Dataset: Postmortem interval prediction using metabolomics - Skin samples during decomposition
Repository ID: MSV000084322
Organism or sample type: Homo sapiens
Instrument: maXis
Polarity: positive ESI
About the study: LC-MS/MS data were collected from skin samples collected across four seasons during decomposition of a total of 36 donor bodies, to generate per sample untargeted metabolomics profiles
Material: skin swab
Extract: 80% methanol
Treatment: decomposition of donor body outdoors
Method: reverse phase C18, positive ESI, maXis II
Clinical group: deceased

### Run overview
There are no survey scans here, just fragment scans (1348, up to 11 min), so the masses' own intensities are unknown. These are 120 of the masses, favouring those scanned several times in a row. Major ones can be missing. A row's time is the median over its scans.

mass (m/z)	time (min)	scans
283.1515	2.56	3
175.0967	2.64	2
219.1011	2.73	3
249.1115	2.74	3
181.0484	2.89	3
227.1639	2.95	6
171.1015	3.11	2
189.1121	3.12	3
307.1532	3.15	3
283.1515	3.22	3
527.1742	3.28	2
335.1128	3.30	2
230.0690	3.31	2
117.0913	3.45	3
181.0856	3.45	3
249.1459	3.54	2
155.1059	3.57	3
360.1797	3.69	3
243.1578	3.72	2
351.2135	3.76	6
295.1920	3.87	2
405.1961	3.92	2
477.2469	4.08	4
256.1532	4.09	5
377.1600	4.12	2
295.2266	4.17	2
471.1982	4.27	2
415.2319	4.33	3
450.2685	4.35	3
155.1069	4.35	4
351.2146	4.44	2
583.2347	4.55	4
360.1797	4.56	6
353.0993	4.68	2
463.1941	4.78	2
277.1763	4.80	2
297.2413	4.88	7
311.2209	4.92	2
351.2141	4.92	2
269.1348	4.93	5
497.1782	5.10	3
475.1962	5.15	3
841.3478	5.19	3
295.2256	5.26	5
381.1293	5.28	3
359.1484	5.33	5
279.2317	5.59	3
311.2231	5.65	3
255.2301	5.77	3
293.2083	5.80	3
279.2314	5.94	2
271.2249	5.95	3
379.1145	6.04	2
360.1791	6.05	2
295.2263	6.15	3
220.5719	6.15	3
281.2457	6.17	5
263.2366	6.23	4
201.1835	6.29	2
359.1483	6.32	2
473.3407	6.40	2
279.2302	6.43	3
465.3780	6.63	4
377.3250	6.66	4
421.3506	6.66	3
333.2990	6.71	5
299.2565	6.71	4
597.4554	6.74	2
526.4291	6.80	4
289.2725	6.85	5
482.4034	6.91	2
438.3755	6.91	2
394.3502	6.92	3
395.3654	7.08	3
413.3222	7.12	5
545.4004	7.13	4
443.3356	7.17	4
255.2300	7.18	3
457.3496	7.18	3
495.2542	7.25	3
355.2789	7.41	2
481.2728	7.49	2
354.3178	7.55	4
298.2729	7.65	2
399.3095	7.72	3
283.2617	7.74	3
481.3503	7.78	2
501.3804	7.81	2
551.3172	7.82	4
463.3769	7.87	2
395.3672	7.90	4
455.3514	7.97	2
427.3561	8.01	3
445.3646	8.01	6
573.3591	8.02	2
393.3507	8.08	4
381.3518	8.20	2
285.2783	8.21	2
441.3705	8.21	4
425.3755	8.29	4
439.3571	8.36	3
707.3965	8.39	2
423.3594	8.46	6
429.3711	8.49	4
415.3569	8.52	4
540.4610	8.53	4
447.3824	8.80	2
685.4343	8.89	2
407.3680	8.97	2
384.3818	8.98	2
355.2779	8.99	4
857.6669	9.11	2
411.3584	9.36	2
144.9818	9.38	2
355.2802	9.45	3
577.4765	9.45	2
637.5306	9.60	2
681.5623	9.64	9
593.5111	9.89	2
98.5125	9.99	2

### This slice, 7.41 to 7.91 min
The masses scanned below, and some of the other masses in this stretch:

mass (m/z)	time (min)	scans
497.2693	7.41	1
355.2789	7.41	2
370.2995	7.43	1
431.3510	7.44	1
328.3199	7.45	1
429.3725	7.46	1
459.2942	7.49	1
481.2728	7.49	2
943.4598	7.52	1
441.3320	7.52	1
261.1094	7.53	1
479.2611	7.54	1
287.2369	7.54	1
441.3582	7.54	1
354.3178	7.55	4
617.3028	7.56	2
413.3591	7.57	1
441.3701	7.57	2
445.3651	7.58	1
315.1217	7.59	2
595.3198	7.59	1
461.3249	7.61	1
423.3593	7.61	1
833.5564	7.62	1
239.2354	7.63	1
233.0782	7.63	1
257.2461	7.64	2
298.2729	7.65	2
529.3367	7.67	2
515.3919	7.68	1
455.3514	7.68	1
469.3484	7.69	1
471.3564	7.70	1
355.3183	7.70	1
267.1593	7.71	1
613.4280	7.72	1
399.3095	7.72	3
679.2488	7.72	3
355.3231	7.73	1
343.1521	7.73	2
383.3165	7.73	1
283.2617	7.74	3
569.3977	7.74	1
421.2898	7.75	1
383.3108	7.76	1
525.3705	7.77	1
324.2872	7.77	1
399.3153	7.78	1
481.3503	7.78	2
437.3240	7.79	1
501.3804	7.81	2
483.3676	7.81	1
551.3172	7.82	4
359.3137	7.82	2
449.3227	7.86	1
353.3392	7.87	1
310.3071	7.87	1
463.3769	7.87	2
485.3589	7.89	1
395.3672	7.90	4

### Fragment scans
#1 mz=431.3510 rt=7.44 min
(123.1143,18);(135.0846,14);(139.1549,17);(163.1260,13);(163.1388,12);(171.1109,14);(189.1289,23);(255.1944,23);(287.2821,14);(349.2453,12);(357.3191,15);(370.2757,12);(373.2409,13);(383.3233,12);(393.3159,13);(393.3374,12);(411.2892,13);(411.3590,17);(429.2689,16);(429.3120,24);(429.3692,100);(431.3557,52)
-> Unassigned.

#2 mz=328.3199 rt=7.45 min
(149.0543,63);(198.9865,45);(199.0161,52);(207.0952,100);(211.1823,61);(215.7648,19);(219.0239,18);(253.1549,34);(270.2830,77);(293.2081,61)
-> Best ion formula, uncertain: C20H42NO2+. This scan alone may not settle the call.

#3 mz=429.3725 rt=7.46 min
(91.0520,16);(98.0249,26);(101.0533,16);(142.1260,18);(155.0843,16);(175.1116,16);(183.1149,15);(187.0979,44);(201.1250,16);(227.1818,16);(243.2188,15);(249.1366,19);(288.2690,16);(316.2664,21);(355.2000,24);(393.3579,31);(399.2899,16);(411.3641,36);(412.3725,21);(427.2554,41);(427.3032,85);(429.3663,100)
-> Mass differences fit H2O to 411.3641. By mass alone: 98.0249 C4H4NO2+.

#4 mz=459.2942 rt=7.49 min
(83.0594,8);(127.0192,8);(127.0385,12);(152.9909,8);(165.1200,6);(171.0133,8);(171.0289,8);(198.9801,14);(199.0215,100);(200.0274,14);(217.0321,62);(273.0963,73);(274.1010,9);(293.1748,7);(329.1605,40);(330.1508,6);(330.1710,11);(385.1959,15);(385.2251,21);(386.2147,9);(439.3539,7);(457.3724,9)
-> Best ion formula, uncertain: C24H43O8+.
Structure candidates for C24H42O8 [M+H]+, most likely first:
- 0.10 tetratert-butyl butane-1,1,4,4-tetracarboxylate, CC(C)(C)OC(=O)C(CCC(C(=O)OC(C)(C)C)C(=O)OC(C)(C)C)C(=O)OC(C)(C)C
- 0.06 tetratert-butyl butane-1,2,3,4-tetracarboxylate, CC(C)(C)OC(=O)CC(C(=O)OC(C)(C)C)C(CC(=O)OC(C)(C)C)C(=O)OC(C)(C)C
- 0.05 tetrabutyl butane-1,2,2,4-tetracarboxylate, CCCCOC(=O)CCC(CC(=O)OCCCC)(C(=O)OCCCC)C(=O)OCCCC
- 0.04 tetrakis(2-methylpropyl) butane-1,2,3,4-tetracarboxylate, CC(C)COC(=O)CC(C(=O)OCC(C)C)C(CC(=O)OCC(C)C)C(=O)OCC(C)C
- 0.04 tetrabutyl butane-1,2,3,4-tetracarboxylate, CCCCOC(=O)CC(C(=O)OCCCC)C(CC(=O)OCCCC)C(=O)OCCCC
- 0.71 none of these

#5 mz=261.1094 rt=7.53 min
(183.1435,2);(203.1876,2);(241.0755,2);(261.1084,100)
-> Best ion formula, uncertain: C13H18NaO4+. Another ion of the same compound would help confirm this.

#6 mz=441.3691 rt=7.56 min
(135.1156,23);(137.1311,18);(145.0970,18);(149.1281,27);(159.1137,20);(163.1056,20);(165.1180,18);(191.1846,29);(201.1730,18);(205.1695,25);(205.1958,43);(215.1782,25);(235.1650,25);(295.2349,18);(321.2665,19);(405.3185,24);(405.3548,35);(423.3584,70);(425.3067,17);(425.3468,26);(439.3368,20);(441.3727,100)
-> Mass differences fit H2O to 423.3584. Best ion formula, uncertain: C30H49O2+. Some main peaks are unassigned, so the spectrum may be mixed.

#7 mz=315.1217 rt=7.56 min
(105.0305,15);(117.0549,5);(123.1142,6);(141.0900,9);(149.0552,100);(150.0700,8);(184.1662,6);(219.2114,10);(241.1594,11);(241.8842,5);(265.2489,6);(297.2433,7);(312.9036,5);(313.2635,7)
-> Likely Diethylene glycol dibenzoate, O=C(OCCOCCOC(=O)c1ccccc1)c1ccccc1 (C18H18O5, [M+H]+). Some main peaks are unassigned, so the spectrum may be mixed.

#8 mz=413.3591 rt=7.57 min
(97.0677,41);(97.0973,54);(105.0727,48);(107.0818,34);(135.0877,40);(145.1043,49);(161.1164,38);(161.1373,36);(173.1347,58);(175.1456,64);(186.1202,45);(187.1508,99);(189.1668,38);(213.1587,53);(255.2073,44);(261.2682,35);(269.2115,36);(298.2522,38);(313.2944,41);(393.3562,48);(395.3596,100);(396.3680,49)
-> Mass differences fit HF to 393.3562.

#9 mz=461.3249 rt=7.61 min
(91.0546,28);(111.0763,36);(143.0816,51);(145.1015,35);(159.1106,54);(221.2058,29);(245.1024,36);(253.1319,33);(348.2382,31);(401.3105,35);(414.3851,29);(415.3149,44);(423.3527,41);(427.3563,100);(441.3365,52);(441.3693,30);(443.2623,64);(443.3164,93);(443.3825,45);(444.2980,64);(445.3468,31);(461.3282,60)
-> Mass differences fit H2O to 443.3164. Best ion formula, uncertain: C28H45O5+. This scan alone may not settle the call. Some main peaks are unassigned, so the spectrum may be mixed.

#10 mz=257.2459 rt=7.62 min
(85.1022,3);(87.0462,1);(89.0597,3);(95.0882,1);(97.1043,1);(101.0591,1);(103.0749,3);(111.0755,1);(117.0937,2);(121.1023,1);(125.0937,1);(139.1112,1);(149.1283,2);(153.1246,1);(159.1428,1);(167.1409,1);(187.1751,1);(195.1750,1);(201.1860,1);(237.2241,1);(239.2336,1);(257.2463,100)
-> Mass differences fit C4H8 to 201.1860. Fragments: 103.0749 C5H11O2+, 85.1022 C6H13+. C16H33O2+; most likely C16H32O2 as [M+H]+. No structure assigned.

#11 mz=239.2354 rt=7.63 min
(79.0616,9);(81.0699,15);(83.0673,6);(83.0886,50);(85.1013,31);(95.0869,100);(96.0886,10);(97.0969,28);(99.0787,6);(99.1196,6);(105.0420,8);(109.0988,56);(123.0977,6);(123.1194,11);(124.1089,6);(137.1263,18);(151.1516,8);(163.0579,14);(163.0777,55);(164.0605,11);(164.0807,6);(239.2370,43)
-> Appears at about the same time as scan 10, and together they fit one molecule, C16H32O2, as [M+H]+ there and [M+H-H2O]+ here. The ion is then C16H31O+.

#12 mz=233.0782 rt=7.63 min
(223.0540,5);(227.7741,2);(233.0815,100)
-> Best ion formula, uncertain: C13H13O4+. May be an in-source fragment.

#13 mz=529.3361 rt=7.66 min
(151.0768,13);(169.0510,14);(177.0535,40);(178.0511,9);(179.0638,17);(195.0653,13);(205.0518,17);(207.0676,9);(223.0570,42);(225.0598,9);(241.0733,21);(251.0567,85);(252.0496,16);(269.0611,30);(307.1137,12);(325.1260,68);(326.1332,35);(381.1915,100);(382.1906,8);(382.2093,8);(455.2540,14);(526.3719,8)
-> Peaks explained: 251.0567 C12H11O6+, 177.0535 C10H9O3+. Best ion formula, uncertain: C28H49O9+.

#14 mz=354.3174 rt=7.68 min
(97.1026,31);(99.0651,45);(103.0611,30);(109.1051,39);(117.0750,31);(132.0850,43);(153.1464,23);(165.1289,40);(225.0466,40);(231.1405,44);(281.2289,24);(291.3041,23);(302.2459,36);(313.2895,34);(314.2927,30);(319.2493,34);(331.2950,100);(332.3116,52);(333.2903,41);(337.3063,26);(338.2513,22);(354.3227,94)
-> By mass alone: 99.0651 C3H7N4+, 97.1026 C7H13+.

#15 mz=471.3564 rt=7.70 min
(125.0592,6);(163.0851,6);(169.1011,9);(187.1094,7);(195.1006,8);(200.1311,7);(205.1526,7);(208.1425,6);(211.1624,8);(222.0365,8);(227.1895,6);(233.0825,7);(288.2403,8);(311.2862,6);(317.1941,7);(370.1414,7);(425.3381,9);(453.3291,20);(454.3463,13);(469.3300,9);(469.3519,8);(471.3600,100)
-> Best ion formula, uncertain: C29H47N2O3+. Another ion of the same compound would help confirm this.

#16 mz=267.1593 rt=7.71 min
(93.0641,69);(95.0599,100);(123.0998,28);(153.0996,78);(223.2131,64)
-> Best ion formula, uncertain: C15H23O4+. This scan alone may not settle the call.

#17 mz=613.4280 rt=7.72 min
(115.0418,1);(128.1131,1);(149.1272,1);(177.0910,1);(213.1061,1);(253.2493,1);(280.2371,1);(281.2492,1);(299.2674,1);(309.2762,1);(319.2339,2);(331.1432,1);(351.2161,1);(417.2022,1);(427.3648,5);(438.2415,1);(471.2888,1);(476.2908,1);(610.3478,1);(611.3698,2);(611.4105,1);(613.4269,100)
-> Best ion formula, uncertain: C32H62NaO9+. Another ion of the same compound would help confirm this.

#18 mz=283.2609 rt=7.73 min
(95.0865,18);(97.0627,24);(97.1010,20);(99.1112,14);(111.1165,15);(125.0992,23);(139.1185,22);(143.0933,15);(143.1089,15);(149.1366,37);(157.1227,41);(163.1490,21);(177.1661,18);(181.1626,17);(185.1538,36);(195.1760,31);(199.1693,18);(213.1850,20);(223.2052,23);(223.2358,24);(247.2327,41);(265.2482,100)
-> Fragments: 223.2052 C15H27O+, 213.1850 C13H25O2+, 195.1760 C13H23O+, 185.1538 C11H21O2+, 157.1227 C9H17O2+, 97.1010 C7H13+. Best ion formula, uncertain: C18H35O2+.

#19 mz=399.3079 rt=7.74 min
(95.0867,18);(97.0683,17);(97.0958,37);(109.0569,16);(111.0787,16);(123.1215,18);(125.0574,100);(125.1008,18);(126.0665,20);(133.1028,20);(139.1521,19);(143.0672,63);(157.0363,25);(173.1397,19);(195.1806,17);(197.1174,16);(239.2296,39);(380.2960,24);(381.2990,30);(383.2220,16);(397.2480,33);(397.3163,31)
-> Mass differences fit H2O to 381.2990. By mass alone: 95.0867 C7H11+.

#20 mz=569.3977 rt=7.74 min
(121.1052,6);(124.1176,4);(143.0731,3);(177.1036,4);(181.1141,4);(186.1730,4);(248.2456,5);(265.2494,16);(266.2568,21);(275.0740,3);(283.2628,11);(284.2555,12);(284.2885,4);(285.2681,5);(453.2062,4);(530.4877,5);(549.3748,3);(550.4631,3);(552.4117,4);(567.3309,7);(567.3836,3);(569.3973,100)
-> Composition C30H58NaO8+; not identified further. Another ion of the same compound would help confirm this.

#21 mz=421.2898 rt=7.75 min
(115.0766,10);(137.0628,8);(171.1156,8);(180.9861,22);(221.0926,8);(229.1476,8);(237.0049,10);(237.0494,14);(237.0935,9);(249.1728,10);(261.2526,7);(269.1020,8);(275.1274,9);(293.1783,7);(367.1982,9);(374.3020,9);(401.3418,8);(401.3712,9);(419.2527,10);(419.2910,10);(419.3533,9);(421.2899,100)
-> Composition C23H42NaO5+; not identified further. Another ion of the same compound would help confirm this.

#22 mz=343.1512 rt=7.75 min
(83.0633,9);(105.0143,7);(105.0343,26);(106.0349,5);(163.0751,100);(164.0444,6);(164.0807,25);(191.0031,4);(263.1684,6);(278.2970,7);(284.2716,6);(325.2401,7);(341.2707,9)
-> Likely Di(propylene glycol) dibenzoate, CC(COCC(C)OC(=O)c1ccccc1)OC(=O)c1ccccc1 (C20H22O5, [M+H]+). This scan alone may not settle the call.
Structure candidates for C20H22O5 [M+H]+, most likely first:
- 0.73 Di(propylene glycol) dibenzoate, CC(COCC(C)OC(=O)c1ccccc1)OC(=O)c1ccccc1
- 0.05 2-(2-benzoyloxypropoxy)propyl benzoate, CC(COC(=O)c1ccccc1)OCC(C)OC(=O)c1ccccc1
- 0.22 none of these

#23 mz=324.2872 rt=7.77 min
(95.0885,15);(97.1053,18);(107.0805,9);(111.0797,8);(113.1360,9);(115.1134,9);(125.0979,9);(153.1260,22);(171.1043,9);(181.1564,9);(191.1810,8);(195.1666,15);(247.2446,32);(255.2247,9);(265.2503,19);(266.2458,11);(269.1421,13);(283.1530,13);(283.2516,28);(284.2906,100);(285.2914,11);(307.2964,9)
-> Best ion formula, uncertain: C20H38NO2+. This scan alone may not settle the call. Some main peaks are unassigned, so the spectrum may be mixed.

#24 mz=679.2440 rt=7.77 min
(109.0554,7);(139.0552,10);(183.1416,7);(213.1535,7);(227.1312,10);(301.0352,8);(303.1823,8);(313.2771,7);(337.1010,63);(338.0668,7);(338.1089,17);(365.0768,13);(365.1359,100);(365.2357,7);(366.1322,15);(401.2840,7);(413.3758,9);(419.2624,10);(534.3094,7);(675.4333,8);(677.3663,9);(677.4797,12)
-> Best ion formula, uncertain: C35H35N8O5S+.
Structure candidates for C35H34N8O5S [M+H]+, most likely first:
- 0.29 [C-]#[N+]C(=Cc1cc2c(s1)-c1ccc(N(C)CCOC(=O)NCc3ccc(COc4nc(N)nc5nc[nH]c45)cc3)cc1C2(C)C)C(=O)OC
- 0.09 COC(=O)C(C#N)=Cc1cc2c(s1)-c1ccc(N(C)CCOC(=O)NCc3ccc(COc4nc(N)nc5nc[nH]c45)cc3)cc1C2(C)C
- 0.62 none of these

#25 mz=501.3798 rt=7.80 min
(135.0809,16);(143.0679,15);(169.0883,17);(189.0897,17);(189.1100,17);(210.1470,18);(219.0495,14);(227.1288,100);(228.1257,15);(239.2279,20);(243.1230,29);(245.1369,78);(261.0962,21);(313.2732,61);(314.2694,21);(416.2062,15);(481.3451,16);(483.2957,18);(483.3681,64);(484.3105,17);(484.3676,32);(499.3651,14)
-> Mass differences fit H2O to 483.3681. Best ion formula, uncertain: C28H53O7+.

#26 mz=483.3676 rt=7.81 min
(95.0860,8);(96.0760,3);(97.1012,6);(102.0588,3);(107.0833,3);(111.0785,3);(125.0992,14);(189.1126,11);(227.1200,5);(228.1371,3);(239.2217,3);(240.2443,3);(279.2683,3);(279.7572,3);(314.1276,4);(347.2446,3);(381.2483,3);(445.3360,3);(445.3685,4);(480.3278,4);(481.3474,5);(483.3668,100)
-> Best ion formula, uncertain: C28H51O6+. Another ion of the same compound would help confirm this.

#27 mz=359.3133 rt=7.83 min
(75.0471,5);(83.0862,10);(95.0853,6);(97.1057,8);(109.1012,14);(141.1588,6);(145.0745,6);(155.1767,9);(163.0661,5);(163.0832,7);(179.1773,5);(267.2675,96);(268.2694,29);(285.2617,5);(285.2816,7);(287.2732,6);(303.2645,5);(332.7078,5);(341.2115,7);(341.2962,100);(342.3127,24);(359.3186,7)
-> C21H43O4+; most likely C21H42O4 as [M+H]+. No structure assigned.

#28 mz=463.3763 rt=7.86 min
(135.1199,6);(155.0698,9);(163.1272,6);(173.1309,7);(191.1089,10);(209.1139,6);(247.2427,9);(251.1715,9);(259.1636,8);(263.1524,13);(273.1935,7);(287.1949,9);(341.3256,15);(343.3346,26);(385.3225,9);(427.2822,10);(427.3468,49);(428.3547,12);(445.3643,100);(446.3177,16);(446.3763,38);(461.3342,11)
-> Mass differences fit H2O to 445.3643. Best ion formula, uncertain: C29H51O4+. This scan alone may not settle the call.

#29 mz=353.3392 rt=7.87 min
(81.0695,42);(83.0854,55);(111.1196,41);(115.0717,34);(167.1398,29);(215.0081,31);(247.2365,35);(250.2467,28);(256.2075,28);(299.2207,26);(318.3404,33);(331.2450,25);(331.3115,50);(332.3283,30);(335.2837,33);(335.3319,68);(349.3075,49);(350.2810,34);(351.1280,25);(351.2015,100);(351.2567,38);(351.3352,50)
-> Mass differences fit H2O to 335.3319. By mass alone: 83.0854 C6H11+.

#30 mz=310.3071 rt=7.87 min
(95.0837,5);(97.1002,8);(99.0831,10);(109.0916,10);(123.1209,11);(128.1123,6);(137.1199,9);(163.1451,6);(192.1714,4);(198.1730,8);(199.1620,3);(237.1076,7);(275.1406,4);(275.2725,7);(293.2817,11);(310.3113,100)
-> Mass differences fit NH3 to 293.2817, H2O + NH3 to 275.2725. Best ion formula, uncertain: C20H40NO+. This scan alone may not settle the call.

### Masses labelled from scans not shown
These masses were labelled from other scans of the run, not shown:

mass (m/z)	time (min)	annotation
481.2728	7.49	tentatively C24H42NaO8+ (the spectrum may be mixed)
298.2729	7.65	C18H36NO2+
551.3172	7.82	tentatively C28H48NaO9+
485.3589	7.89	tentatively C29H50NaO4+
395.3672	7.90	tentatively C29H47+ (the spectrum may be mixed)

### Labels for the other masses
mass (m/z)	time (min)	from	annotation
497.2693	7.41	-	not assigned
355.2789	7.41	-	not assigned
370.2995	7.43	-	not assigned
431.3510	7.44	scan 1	not assigned
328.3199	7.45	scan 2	tentatively C20H42NO2+
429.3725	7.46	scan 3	not assigned
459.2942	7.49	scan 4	tentatively C24H43O8+
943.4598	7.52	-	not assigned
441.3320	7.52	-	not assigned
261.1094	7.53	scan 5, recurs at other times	tentatively C13H18NaO4+ (perhaps background, or a peak's tail)
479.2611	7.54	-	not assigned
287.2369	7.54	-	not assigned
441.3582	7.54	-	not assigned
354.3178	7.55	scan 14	not assigned
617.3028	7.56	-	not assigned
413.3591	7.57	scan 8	not assigned
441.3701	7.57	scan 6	tentatively C30H49O2+ (the spectrum may be mixed)
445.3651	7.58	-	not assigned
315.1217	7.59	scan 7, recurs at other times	likely Diethylene glycol dibenzoate, C18H18O5 [M+H]+ (the spectrum may be mixed), usually a lab contaminant (perhaps background, or a peak's tail)
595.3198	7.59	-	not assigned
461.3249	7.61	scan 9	tentatively C28H45O5+ (the spectrum may be mixed)
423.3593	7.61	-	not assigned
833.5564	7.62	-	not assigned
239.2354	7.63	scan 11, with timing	probably [M+H-H2O]+ of the molecule that gives 257.2461 (C16H32O2)
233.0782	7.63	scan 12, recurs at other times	tentatively C13H13O4+ (perhaps background, or a peak's tail)
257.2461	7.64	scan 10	probably C16H32O2 [M+H]+
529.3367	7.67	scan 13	tentatively C28H49O9+
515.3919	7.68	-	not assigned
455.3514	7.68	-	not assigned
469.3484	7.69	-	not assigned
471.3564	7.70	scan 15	tentatively C29H47N2O3+
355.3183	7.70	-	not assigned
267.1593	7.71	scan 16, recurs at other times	tentatively C15H23O4+ (perhaps background, or a peak's tail)
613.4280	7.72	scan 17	tentatively C32H62NaO9+
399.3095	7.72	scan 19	not assigned
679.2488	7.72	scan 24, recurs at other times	tentatively C35H35N8O5S+ (perhaps background, or a peak's tail)
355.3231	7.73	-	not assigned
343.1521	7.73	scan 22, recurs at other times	likely Di(propylene glycol) dibenzoate, C20H22O5 [M+H]+, usually a lab contaminant (perhaps background, or a peak's tail)
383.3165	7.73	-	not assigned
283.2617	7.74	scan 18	tentatively C18H35O2+
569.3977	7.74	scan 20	probably C30H58NaO8+
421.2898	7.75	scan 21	probably C23H42NaO5+
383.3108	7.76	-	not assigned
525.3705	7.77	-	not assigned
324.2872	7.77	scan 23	tentatively C20H38NO2+ (the spectrum may be mixed)
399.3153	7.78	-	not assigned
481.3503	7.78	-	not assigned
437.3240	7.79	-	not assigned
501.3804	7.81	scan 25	tentatively C28H53O7+
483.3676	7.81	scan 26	tentatively C28H51O6+
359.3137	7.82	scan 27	probably C21H42O4 [M+H]+
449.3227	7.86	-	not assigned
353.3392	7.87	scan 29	not assigned
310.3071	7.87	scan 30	tentatively C20H40NO+
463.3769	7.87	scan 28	tentatively C29H51O4+

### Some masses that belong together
- At 7.64 min, 2 masses probably come from one molecule, C16H32O2: 257.2461 [M+H]+ and 239.2354 [M+H-H2O]+.